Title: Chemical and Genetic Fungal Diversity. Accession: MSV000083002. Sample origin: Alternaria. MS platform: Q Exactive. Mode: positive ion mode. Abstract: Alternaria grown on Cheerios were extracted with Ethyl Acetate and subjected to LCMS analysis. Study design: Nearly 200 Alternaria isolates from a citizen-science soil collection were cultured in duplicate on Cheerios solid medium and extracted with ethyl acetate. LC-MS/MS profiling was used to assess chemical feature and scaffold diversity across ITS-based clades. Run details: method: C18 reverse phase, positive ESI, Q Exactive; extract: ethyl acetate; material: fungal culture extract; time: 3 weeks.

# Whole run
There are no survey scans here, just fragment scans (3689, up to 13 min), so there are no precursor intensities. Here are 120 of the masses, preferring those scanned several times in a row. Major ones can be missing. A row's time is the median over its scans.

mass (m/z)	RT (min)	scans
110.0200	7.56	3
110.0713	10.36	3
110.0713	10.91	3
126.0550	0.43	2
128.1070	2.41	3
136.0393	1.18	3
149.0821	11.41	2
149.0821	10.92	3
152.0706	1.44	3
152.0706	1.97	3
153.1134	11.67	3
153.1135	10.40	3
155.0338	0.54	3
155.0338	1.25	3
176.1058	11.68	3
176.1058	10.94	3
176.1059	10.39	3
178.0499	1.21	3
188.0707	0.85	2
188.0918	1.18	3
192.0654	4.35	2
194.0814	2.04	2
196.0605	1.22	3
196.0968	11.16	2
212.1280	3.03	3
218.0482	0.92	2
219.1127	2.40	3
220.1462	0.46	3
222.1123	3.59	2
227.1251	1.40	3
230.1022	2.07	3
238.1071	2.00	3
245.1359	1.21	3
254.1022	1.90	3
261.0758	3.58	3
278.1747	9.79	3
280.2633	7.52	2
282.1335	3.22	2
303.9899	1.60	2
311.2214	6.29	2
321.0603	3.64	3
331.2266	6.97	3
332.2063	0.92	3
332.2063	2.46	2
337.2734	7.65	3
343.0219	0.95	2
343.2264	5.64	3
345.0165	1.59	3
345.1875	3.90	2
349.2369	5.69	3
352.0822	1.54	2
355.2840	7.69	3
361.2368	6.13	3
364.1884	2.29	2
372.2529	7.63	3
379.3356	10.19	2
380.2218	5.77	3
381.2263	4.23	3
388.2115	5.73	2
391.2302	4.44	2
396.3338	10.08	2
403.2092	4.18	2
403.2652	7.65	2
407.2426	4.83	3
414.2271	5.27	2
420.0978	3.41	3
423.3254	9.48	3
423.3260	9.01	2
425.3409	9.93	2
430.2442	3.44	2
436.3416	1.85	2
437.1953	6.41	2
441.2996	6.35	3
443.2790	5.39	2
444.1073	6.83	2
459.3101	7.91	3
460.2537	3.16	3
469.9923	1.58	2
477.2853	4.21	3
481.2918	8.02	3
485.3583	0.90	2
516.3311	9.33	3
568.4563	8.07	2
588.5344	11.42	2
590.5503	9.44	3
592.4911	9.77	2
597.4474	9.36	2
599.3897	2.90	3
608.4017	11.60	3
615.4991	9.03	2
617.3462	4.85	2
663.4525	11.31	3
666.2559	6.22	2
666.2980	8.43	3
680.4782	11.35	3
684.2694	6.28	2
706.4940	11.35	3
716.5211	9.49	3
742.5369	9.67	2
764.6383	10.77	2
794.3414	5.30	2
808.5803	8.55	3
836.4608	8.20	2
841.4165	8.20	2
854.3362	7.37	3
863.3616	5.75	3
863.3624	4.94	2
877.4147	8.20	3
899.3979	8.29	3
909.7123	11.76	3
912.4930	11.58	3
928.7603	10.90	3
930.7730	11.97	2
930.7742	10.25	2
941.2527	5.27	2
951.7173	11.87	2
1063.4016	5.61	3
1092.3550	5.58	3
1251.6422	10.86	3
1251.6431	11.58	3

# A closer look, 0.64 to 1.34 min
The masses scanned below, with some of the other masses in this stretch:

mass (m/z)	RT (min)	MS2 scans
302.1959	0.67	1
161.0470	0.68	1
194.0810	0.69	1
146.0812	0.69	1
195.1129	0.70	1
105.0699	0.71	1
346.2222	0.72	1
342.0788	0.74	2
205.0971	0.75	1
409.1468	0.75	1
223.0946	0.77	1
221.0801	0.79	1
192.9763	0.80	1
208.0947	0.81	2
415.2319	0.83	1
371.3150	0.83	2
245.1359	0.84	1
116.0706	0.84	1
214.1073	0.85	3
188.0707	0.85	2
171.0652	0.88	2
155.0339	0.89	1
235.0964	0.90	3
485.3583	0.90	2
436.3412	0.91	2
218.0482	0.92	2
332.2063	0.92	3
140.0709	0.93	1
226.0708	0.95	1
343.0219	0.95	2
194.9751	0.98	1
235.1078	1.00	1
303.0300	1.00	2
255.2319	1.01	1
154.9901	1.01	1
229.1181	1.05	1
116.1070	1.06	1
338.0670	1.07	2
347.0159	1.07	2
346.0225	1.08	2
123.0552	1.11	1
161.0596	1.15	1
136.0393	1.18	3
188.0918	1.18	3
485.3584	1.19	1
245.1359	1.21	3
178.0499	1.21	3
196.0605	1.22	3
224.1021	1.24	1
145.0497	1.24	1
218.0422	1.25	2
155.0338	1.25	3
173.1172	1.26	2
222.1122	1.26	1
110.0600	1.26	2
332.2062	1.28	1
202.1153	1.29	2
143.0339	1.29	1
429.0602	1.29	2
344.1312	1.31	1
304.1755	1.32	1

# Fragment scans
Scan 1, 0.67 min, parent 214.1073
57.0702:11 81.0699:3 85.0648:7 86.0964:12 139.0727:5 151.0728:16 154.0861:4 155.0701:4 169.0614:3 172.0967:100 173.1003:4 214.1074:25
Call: Ion C10H16NO4+, likely [M+H]+ of C10H15NO4; structure open. Confidence 0.85.
Peak assignments:
  m/z 57.0702 C4H9+ (loss of C6H7NO4)
  m/z 85.0648 C5H9O+ (loss of C5H7NO3)
  m/z 86.0964 C5H12N+ (loss of C5H4O4)
  m/z 172.0967 C8H14NO3+ (loss of C2H2O)
  m/z 214.1074 precursor

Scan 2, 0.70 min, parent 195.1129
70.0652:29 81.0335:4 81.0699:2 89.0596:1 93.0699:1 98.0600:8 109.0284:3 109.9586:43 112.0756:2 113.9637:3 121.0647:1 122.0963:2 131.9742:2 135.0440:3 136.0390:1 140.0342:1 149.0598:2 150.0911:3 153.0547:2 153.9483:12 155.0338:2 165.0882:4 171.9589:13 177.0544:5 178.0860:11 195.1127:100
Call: Best ion formula, uncertain: C10H15N2O2+. A better scan would help confirm this.

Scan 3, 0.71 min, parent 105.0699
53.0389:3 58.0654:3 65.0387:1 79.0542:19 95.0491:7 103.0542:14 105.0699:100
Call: Ion formula C8H9+; adduct and structure open.

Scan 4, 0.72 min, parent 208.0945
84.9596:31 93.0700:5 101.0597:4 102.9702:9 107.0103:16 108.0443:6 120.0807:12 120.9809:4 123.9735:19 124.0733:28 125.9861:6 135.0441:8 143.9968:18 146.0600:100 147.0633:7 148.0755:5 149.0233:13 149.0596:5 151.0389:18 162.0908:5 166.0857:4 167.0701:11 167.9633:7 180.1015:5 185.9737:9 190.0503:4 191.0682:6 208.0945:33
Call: Ion formula C9H15NNaO3+; adduct and structure open. This ion alone may not settle the call.

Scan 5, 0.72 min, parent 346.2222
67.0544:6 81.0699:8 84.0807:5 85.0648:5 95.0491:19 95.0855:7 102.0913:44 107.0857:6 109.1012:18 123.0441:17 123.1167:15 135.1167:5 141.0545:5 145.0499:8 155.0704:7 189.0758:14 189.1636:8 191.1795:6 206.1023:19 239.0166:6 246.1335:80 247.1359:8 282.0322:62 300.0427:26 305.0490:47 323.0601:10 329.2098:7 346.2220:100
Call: Ion C17H32NO6+, likely [M+H]+ of C17H31NO6; structure open. Confidence 0.92.
Peak assignments:
  m/z 67.0544 C5H7+
  m/z 81.0699 C6H9+
  m/z 84.0807 C5H10N+
  m/z 85.0648 C5H9O+
  m/z 95.0491 C6H7O+
  m/z 95.0855 C7H11+
  m/z 102.0913 C5H12NO+
  m/z 107.0857 C8H11+
  m/z 109.1012 C8H13+
  m/z 123.0441 C7H7O2+
  m/z 123.1167 C9H15+
  m/z 135.1167 C10H15+
  m/z 141.0545 C7H9O3+
  m/z 145.0499 C6H9O4+
  m/z 155.0704 C8H11O3+ (loss of C9H21NO3)
  m/z 189.0758 C8H13O5+ (loss of C9H19NO)
  m/z 189.1636 C14H21+
  m/z 191.1795 C14H23+ (loss of C3H9NO6)
  m/z 206.1023 C8H16NO5+ (loss of C9H16O)
  m/z 246.1335 C11H20NO5+ (loss of C6H12O)
  m/z 346.2220 precursor
Structure candidates for C17H31NO6 [M+H]+, most likely first:
  CC1(C)CC(O)CC(C)(C)N1CCOC(=O)CCC(=O)OCCO (in silico): 0.09
  COC(=O)CC(OCCN1C(C)(C)CC(O)CC1(C)C)C(=O)OC: 0.04
  other: 0.87

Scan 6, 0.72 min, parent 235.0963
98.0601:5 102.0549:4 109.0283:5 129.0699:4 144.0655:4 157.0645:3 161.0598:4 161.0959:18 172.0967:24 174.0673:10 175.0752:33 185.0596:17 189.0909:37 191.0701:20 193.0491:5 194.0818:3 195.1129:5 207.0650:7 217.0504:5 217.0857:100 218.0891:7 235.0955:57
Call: Ion C13H15O4+, likely [M+H]+ of C13H14O4; structure open. Confidence 0.96.
Peak assignments:
  m/z 109.0283 C6H5O2+ (loss of C7H10O2)
  m/z 129.0699 C10H9+ (loss of C3H6O4)
  m/z 161.0598 C10H9O2+ (loss of C3H6O2)
  m/z 161.0959 C11H13O+ (loss of C2H2O3)
  m/z 175.0752 C11H11O2+ (loss of C2H4O2)
  m/z 185.0596 C12H9O2+
  m/z 189.0909 C12H13O2+ (loss of CH2O2)
  m/z 191.0701 C11H11O3+ (loss of C2H4O)
  m/z 193.0491 C10H9O4+ (loss of C3H6)
  m/z 207.0650 C11H11O4+ (loss of C2H4)
  m/z 217.0857 C13H13O3+ (loss of H2O)
  m/z 235.0955 precursor

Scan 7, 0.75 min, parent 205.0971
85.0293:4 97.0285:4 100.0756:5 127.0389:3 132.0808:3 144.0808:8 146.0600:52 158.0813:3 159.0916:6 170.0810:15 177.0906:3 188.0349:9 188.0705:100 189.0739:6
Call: Formula C11H12N2O2, ion [M+H]+. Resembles Tryptophan (NC(Cc1c[nH]c2ccccc12)C(=O)O) but not peak for peak; possibly an isomer. Ambiguous: O=C(O)CNCc1c[nH]c2ccccc12 fits too.
Peak assignments:
  m/z 132.0808 C9H10N+ (loss of C2H3NO2)
  m/z 144.0808 C10H10N+ (loss of CH3NO2)
  m/z 146.0600 C9H8NO+ (loss of C2H5NO)
  m/z 159.0916 C10H11N2+ (loss of CH2O2)
  m/z 188.0705 C11H10NO2+ (loss of NH3)

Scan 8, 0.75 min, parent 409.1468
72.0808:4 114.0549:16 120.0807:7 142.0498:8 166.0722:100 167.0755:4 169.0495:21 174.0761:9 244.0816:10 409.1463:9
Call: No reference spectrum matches. Tentative formulas, best first: C16H21N6O7+ 0.11. Low-mass fragments fit 174.0761 C7H12NO4+, 169.0495 C8H9O4+, 166.0722 C6H8N5O+, 142.0498 C6H8NO3+, 120.0807 C8H10N+, 114.0549 C5H8NO2+.

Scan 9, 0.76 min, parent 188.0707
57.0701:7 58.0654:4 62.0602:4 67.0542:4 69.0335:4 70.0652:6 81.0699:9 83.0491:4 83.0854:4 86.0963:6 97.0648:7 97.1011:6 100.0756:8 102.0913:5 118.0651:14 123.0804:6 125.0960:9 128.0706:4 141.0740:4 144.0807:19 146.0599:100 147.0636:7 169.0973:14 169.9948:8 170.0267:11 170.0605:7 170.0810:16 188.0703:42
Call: Ion formula C11H10NO2+; adduct and structure open. Confidence 0.99.
Peak assignments:
  m/z 69.0335 C4H5O+ (loss of C7H5NO)
  m/z 83.0491 C5H7O+ (loss of C6H3NO)
  m/z 118.0651 C8H8N+ (loss of C3H2O2)
  m/z 144.0807 C10H10N+ (loss of CO2)
  m/z 146.0599 C9H8NO+ (loss of C2H2O)
  m/z 170.0605 C11H8NO+ (loss of H2O)
  m/z 188.0703 precursor

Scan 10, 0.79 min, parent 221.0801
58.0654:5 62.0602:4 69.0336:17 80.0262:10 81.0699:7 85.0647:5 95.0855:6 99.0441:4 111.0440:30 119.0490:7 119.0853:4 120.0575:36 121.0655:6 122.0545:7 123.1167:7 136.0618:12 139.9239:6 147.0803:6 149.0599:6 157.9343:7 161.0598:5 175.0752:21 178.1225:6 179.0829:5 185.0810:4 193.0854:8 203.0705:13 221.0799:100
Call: Ion formula C12H13O4+; adduct and structure open. Confidence 0.99.
Peak assignments:
  m/z 69.0336 C4H5O+ (loss of C8H8O3)
  m/z 80.0262 C5H4O+•
  m/z 81.0699 C6H9+ (loss of C6H4O4)
  m/z 85.0647 C5H9O+ (loss of C7H4O3)
  m/z 99.0441 C5H7O2+ (loss of C7H6O2)
  m/z 111.0440 C6H7O2+ (loss of C6H6O2)
  m/z 119.0490 C8H7O+ (loss of C4H6O3)
  m/z 119.0853 C9H11+ (loss of C3H2O4)
  m/z 120.0575 C8H8O+•
  m/z 121.0655 C8H9O+ (loss of C4H4O3)
  m/z 147.0803 C10H11O+ (loss of C2H2O3)
  m/z 149.0599 C9H9O2+ (loss of C3H4O2)
  m/z 161.0598 C10H9O2+ (loss of C2H4O2)
  m/z 175.0752 C11H11O2+ (loss of CH2O2)
  m/z 193.0854 C11H13O3+ (loss of CO)
  m/z 203.0705 C12H11O3+ (loss of H2O)
  m/z 221.0799 precursor

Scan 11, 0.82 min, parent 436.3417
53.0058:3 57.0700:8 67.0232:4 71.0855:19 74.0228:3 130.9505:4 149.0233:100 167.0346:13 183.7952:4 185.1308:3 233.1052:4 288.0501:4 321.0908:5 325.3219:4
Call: Ion C26H46NO4+, likely [M+NH4]+ of C26H42O4; structure open. Confidence 0.91. Likely class: Benzene and substituted derivatives.
Peak assignments:
  m/z 57.0700 C4H9+
  m/z 71.0855 C5H11+
  m/z 149.0233 C8H5O3+
  m/z 167.0346 C8H7O4+
Structure candidates for C26H42O4 [M+NH4]+, most likely first:
  Dinonyl phthalate, CCCCCCCCCOC(=O)c1ccccc1C(=O)OCCCCCCCCC: 0.11
  Octyl decyl phthalate, CCCCCCCCCCOC(=O)c1ccccc1C(=O)OCCCCCCCC: 0.05
  1-O-heptyl 2-O-undecyl benzene-1,2-dicarboxylate, CCCCCCCCCCCOC(=O)c1ccccc1C(=O)OCCCCCCC: 0.04
  bis(2-ethylheptyl) benzene-1,2-dicarboxylate, CCCCCC(CC)COC(=O)c1ccccc1C(=O)OCC(CC)CCCCC: 0.03
  other: 0.77

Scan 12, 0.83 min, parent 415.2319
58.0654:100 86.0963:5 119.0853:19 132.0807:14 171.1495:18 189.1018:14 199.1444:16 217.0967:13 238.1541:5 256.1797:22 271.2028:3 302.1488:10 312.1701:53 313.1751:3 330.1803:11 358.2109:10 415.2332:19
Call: C22H30N4O4, [M+H]+: Tentoxin or an isomer (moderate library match). CC(C)CC1NC(=O)C(C)N(C)C(=O)CNC(=O)C(=Cc2ccccc2)N(C)C1=O.
Peak assignments:
  m/z 58.0654 C3H8N+
  m/z 86.0963 C5H12N+
  m/z 132.0807 C9H10N+
  m/z 171.1495 C9H19N2O+
  m/z 189.1018 C11H13N2O+
  m/z 199.1444 C10H19N2O2+
  m/z 217.0967 C12H13N2O2+ (loss of C10H18N2O2)
  m/z 238.1541 C12H20N3O2+ (loss of C10H11NO2)
  m/z 312.1701 C18H22N3O2+ (loss of C4H9NO2)
  m/z 330.1803 C18H24N3O3+ (loss of C4H7NO)
  m/z 415.2332 precursor

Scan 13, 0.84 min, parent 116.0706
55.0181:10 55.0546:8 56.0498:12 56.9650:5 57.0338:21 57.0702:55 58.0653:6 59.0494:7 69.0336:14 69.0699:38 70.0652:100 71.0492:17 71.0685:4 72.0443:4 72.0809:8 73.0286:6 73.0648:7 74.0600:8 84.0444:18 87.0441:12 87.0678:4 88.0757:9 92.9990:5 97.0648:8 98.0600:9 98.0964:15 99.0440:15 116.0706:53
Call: Ion formula C5H10NO2+; adduct and structure open. Confidence 1.00.
Peak assignments:
  m/z 55.0181 C3H3O+ (loss of C2H7NO)
  m/z 55.0546 C4H7+ (loss of CH3NO2)
  m/z 56.0498 C3H6N+ (loss of C2H4O2)
  m/z 57.0338 C3H5O+ (loss of C2H5NO)
  m/z 57.0702 C4H9+ (loss of CHNO2)
  m/z 58.0653 C3H8N+ (loss of C2H2O2)
  m/z 59.0494 C3H7O+ (loss of C2H3NO)
  m/z 69.0336 C4H5O+ (loss of CH5NO)
  m/z 70.0652 C4H8N+ (loss of CH2O2)
  m/z 71.0492 C4H7O+ (loss of CH3NO)
  m/z 72.0809 C4H10N+ (loss of CO2)
  m/z 73.0286 C3H5O2+ (loss of C2H5N)
  m/z 73.0648 C4H9O+ (loss of HNCO)
  m/z 74.0600 C3H8NO+ (loss of C2H2O)
  m/z 84.0444 C4H6NO+ (loss of CH4O)
  m/z 87.0441 C4H7O2+ (loss of CH3N)
  m/z 88.0757 C4H10NO+ (loss of CO)
  m/z 98.0600 C5H8NO+ (loss of H2O)
  m/z 99.0440 C5H7O2+ (loss of NH3)
  m/z 116.0706 precursor

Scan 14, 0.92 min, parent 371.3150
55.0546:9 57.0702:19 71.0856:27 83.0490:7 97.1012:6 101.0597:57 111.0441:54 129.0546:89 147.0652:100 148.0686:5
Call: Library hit: Di(2-ethylhexyl) adipate; C22H42O4; [M+H]+; CCCCC(CC)COC(=O)CCCCC(=O)OCC(CC)CCCC.
Peak assignments:
  m/z 55.0546 C4H7+
  m/z 57.0702 C4H9+
  m/z 71.0856 C5H11+
  m/z 83.0490 C5H7O+
  m/z 101.0597 C5H9O2+
  m/z 111.0441 C6H7O2+
  m/z 129.0546 C6H9O3+
  m/z 147.0652 C6H11O4+

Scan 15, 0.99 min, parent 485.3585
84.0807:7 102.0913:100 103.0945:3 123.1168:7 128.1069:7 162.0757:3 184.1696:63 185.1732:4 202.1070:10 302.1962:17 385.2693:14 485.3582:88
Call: Ion C26H49N2O6+, likely [M+H]+ of C26H48N2O6; structure open. Confidence 0.98.
Peak assignments:
  m/z 84.0807 C5H10N+
  m/z 102.0913 C5H12NO+
  m/z 123.1168 C9H15+
  m/z 128.1069 C7H14NO+
  m/z 184.1696 C11H22NO+
  m/z 202.1070 C9H16NO4+
  m/z 302.1962 C15H28NO5+ (loss of C11H21NO)
  m/z 385.2693 C20H37N2O5+ (loss of C6H12O)
  m/z 485.3582 precursor
Structure candidates for C26H48N2O6 [M+H]+, most likely first:
  CC1(C)CC(OC(=O)CCC(=O)OC2CC(C)(C)N(CCO)C(C)(C)C2)CC(C)(C)N1CCO: 0.49
  CCON1C(C)(C)CC(OC(=O)CCC(=O)OC2CC(C)(C)N(OCC)C(C)(C)C2)CC1(C)C: 0.05
  other: 0.46

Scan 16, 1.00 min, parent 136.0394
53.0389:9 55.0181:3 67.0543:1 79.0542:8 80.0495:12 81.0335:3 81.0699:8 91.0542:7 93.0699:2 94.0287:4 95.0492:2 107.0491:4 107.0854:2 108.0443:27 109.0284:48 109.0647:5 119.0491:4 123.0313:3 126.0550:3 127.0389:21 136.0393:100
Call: Ion formula C7H6NO2+; adduct and structure open. Possibly formed in the source. Confidence 0.98.
Peak assignments:
  m/z 53.0389 C4H5+ (loss of C3HNO2)
  m/z 55.0181 C3H3O+ (loss of C4H3NO)
  m/z 80.0495 C5H6N+ (loss of C2O2)
  m/z 81.0335 C5H5O+ (loss of C2HNO)
  m/z 94.0287 C5H4NO+ (loss of C2H2O)
  m/z 108.0443 C6H6NO+ (loss of CO)
  m/z 109.0284 C6H5O2+ (loss of HCN)
  m/z 136.0393 precursor

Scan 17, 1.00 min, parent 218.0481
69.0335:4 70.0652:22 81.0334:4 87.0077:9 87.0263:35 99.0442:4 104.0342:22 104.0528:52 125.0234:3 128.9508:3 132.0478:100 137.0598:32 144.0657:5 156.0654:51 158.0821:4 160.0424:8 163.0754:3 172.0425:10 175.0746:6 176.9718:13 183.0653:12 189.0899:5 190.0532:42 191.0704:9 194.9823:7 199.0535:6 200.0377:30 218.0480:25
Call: Best ion formula, uncertain: C8H12NO4S+. Confidence 0.78.
Peak assignments:
  m/z 70.0652 C4H8N+ (loss of C4H4O4S)
  m/z 87.0077 C3H3O3+ (loss of C5H9NOS)
  m/z 87.0263 C4H7S+ (loss of C4H5NO4)
  m/z 104.0342 C3H6NO3+ (loss of C5H6OS)
  m/z 104.0528 C4H10NS+ (loss of C4H2O4)
  m/z 132.0478 C5H10NOS+ (loss of C3H2O3)
  m/z 137.0598 C8H9O2+ (loss of H3NO2S)
  m/z 144.0657 C6H10NO3+ (loss of C2H2OS)
  m/z 156.0654 C7H10NO3+ (loss of CH2OS)
  m/z 160.0424 C6H10NO2S+ (loss of C2H2O2)
  m/z 172.0425 C7H10NO2S+ (loss of CH2O2)
  m/z 190.0532 C7H12NO3S+ (loss of CO)
  m/z 200.0377 C8H10NO3S+ (loss of H2O)
  m/z 218.0480 precursor

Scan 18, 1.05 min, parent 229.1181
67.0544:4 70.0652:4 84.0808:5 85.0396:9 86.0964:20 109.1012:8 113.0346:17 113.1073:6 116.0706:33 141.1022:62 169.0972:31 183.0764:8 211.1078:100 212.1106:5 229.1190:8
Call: Ion C10H17N2O4+, likely [M+H]+ of C10H16N2O4; structure open. Confidence 1.00.
Peak assignments:
  m/z 84.0808 C5H10N+ (loss of C5H7NO4)
  m/z 85.0396 C3H5N2O+ (loss of C7H12O3)
  m/z 86.0964 C5H12N+ (loss of C5H5NO4)
  m/z 109.1012 C8H13+ (loss of C2H4N2O4)
  m/z 113.0346 C4H5N2O2+ (loss of C6H12O2)
  m/z 113.1073 C6H13N2+ (loss of C4H4O4)
  m/z 116.0706 C5H10NO2+ (loss of C5H7NO2)
  m/z 141.1022 C7H13N2O+ (loss of C3H4O3)
  m/z 169.0972 C8H13N2O2+ (loss of C2H4O2)
  m/z 183.0764 C8H11N2O3+ (loss of C2H6O)
  m/z 211.1078 C10H15N2O3+ (loss of H2O)
  m/z 229.1190 precursor
Structure candidates for C10H16N2O4 [M+H]+, most likely first:
  CC(C)CC1NC(=O)C(CC(=O)O)NC1=O: 0.23
  other: 0.77

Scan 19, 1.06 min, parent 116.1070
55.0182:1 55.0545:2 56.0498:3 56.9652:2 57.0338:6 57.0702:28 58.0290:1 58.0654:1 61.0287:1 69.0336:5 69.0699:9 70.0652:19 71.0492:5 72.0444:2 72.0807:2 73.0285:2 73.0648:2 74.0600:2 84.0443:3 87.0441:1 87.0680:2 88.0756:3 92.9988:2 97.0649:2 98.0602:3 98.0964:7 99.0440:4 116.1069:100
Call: Ion formula C6H14NO+; adduct and structure open. Confidence 1.00.
Peak assignments:
  m/z 55.0182 C3H3O+
  m/z 55.0545 C4H7+ (loss of C2H7NO)
  m/z 56.0498 C3H6N+ (loss of C3H8O)
  m/z 57.0338 C3H5O+ (loss of C3H9N)
  m/z 57.0702 C4H9+ (loss of C2H5NO)
  m/z 58.0290 C2H4NO+ (loss of C4H10)
  m/z 58.0654 C3H8N+ (loss of C3H6O)
  m/z 69.0699 C5H9+ (loss of CH5NO)
  m/z 70.0652 C4H8N+ (loss of C2H6O)
  m/z 71.0492 C4H7O+ (loss of C2H7N)
  m/z 72.0444 C3H6NO+ (loss of C3H8)
  m/z 72.0807 C4H10N+ (loss of C2H4O)
  m/z 73.0648 C4H9O+ (loss of C2H5N)
  m/z 74.0600 C3H8NO+ (loss of C3H6)
  m/z 88.0756 C4H10NO+ (loss of C2H4)
  m/z 98.0964 C6H12N+ (loss of H2O)
  m/z 116.1069 precursor

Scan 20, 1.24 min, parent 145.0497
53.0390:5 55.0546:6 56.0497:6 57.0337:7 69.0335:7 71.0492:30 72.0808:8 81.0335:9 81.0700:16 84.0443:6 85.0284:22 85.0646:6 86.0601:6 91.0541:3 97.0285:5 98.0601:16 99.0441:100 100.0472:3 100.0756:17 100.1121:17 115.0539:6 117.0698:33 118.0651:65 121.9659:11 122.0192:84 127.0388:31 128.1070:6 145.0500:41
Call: Ion formula C6H9O4+; adduct and structure open.

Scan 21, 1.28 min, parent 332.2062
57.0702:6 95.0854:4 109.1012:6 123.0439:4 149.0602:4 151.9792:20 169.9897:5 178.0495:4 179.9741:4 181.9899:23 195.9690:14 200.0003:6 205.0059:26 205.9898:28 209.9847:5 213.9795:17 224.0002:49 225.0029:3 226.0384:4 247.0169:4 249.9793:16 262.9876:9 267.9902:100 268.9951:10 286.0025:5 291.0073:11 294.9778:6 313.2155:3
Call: Best ion formula, uncertain: C16H30NO6+. A better scan would help confirm this. Much of the strong signal is not assigned to this ion.

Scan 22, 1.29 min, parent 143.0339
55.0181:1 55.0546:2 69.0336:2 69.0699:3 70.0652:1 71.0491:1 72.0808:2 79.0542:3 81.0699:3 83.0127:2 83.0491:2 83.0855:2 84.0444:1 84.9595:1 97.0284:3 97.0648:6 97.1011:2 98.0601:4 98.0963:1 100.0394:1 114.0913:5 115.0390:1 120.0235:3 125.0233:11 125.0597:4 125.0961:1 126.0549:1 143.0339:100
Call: Ion C6H7O4+, likely [M+H]+ of C6H6O4; structure open.

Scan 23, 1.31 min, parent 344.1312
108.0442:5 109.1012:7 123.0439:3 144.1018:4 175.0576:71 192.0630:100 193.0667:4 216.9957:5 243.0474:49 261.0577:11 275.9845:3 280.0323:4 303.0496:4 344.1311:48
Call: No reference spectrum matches. Tentative formulas, best first: C13H23NNaO8+ 0.63. Top candidate: [M+Na]+ of C13H23NO8. Under C13H23NNaO8+: assigned product ions: 261.0577 C8H14NaO8+, 243.0474 C8H12NaO7+, 216.9957 C5H6NaO8+, 192.0630 C8H11NNaO3+, 175.0576 C5H12NaO5+, 109.1012 C8H13+, 108.0442 C6H6NO+.

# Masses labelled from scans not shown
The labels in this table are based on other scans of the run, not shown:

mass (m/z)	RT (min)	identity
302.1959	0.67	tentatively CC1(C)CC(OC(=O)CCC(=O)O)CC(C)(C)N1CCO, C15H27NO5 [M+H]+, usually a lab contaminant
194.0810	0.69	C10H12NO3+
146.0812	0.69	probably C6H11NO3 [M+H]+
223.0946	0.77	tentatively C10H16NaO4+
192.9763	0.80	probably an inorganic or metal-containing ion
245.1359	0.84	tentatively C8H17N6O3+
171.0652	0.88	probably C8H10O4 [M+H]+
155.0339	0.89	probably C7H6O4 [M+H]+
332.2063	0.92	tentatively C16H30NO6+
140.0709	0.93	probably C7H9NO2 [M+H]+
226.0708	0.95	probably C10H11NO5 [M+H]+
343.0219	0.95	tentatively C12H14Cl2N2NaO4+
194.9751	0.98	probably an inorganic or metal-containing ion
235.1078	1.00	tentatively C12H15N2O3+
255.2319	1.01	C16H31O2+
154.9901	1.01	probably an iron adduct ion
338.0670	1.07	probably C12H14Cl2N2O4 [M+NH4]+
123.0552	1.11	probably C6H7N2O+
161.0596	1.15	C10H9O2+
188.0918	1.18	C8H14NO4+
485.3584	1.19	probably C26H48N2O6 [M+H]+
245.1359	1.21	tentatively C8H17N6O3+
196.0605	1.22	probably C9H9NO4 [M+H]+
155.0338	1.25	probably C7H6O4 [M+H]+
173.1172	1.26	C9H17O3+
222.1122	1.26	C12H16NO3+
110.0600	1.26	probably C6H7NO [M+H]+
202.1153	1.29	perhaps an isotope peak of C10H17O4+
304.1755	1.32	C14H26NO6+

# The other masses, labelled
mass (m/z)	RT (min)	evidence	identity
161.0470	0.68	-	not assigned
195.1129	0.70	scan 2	tentatively C10H15N2O2+
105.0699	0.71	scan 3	probably C8H9+
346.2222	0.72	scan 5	probably C17H31NO6 [M+H]+
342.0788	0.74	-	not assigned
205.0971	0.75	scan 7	tentatively Tryptophan or an isomer, C11H12N2O2 [M+H]+
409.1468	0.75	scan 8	not assigned
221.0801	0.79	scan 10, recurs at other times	C12H13O4+ (perhaps background, or a peak's tail)
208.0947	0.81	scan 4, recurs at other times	probably C9H15NNaO3+ (perhaps background, or a peak's tail)
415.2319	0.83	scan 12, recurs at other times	tentatively Tentoxin or an isomer, C22H30N4O4 [M+H]+ (perhaps background, or a peak's tail)
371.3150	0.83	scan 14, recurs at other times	putatively Di(2-ethylhexyl) adipate, C22H42O4 [M+H]+, usually a lab contaminant (perhaps background, or a peak's tail)
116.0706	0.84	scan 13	C5H10NO2+
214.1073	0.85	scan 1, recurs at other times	probably C10H15NO4 [M+H]+ (perhaps background, or a peak's tail)
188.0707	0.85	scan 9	C11H10NO2+
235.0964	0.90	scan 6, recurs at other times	probably C13H14O4 [M+H]+ (perhaps background, or a peak's tail)
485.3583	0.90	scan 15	probably C26H48N2O6 [M+H]+
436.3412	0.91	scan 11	probably C26H42O4 [M+NH4]+
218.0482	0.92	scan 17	tentatively C8H12NO4S+
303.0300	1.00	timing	probably [M+H-H2O]+ of the molecule that gives 338.0670 (C12H14Cl2N2O4)
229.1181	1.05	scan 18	probably C10H16N2O4 [M+H]+
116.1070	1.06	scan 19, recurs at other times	C6H14NO+ (perhaps background, or a peak's tail)
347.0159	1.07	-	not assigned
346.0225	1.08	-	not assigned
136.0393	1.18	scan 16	C7H6NO2+
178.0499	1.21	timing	probably [M+H-H2O]+ of the molecule that gives 196.0605 (C9H9NO4)
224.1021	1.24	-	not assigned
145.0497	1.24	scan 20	probably C6H9O4+
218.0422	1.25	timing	probably [M+Na]+ of the molecule that gives 196.0605 (C9H9NO4)
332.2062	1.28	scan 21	tentatively C16H30NO6+ (the spectrum may be mixed)
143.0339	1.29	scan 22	probably C6H6O4 [M+H]+
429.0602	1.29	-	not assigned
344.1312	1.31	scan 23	not assigned

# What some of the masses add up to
- At 1.07 min, 2 masses probably come from one molecule, C12H14Cl2N2O4: 338.0670 [M+NH4]+ and 303.0300 [M+H-H2O]+.
- At 1.22 min, 3 masses probably come from one molecule, C9H9NO4: 196.0605 [M+H]+, 218.0422 [M+Na]+ and 178.0499 [M+H-H2O]+.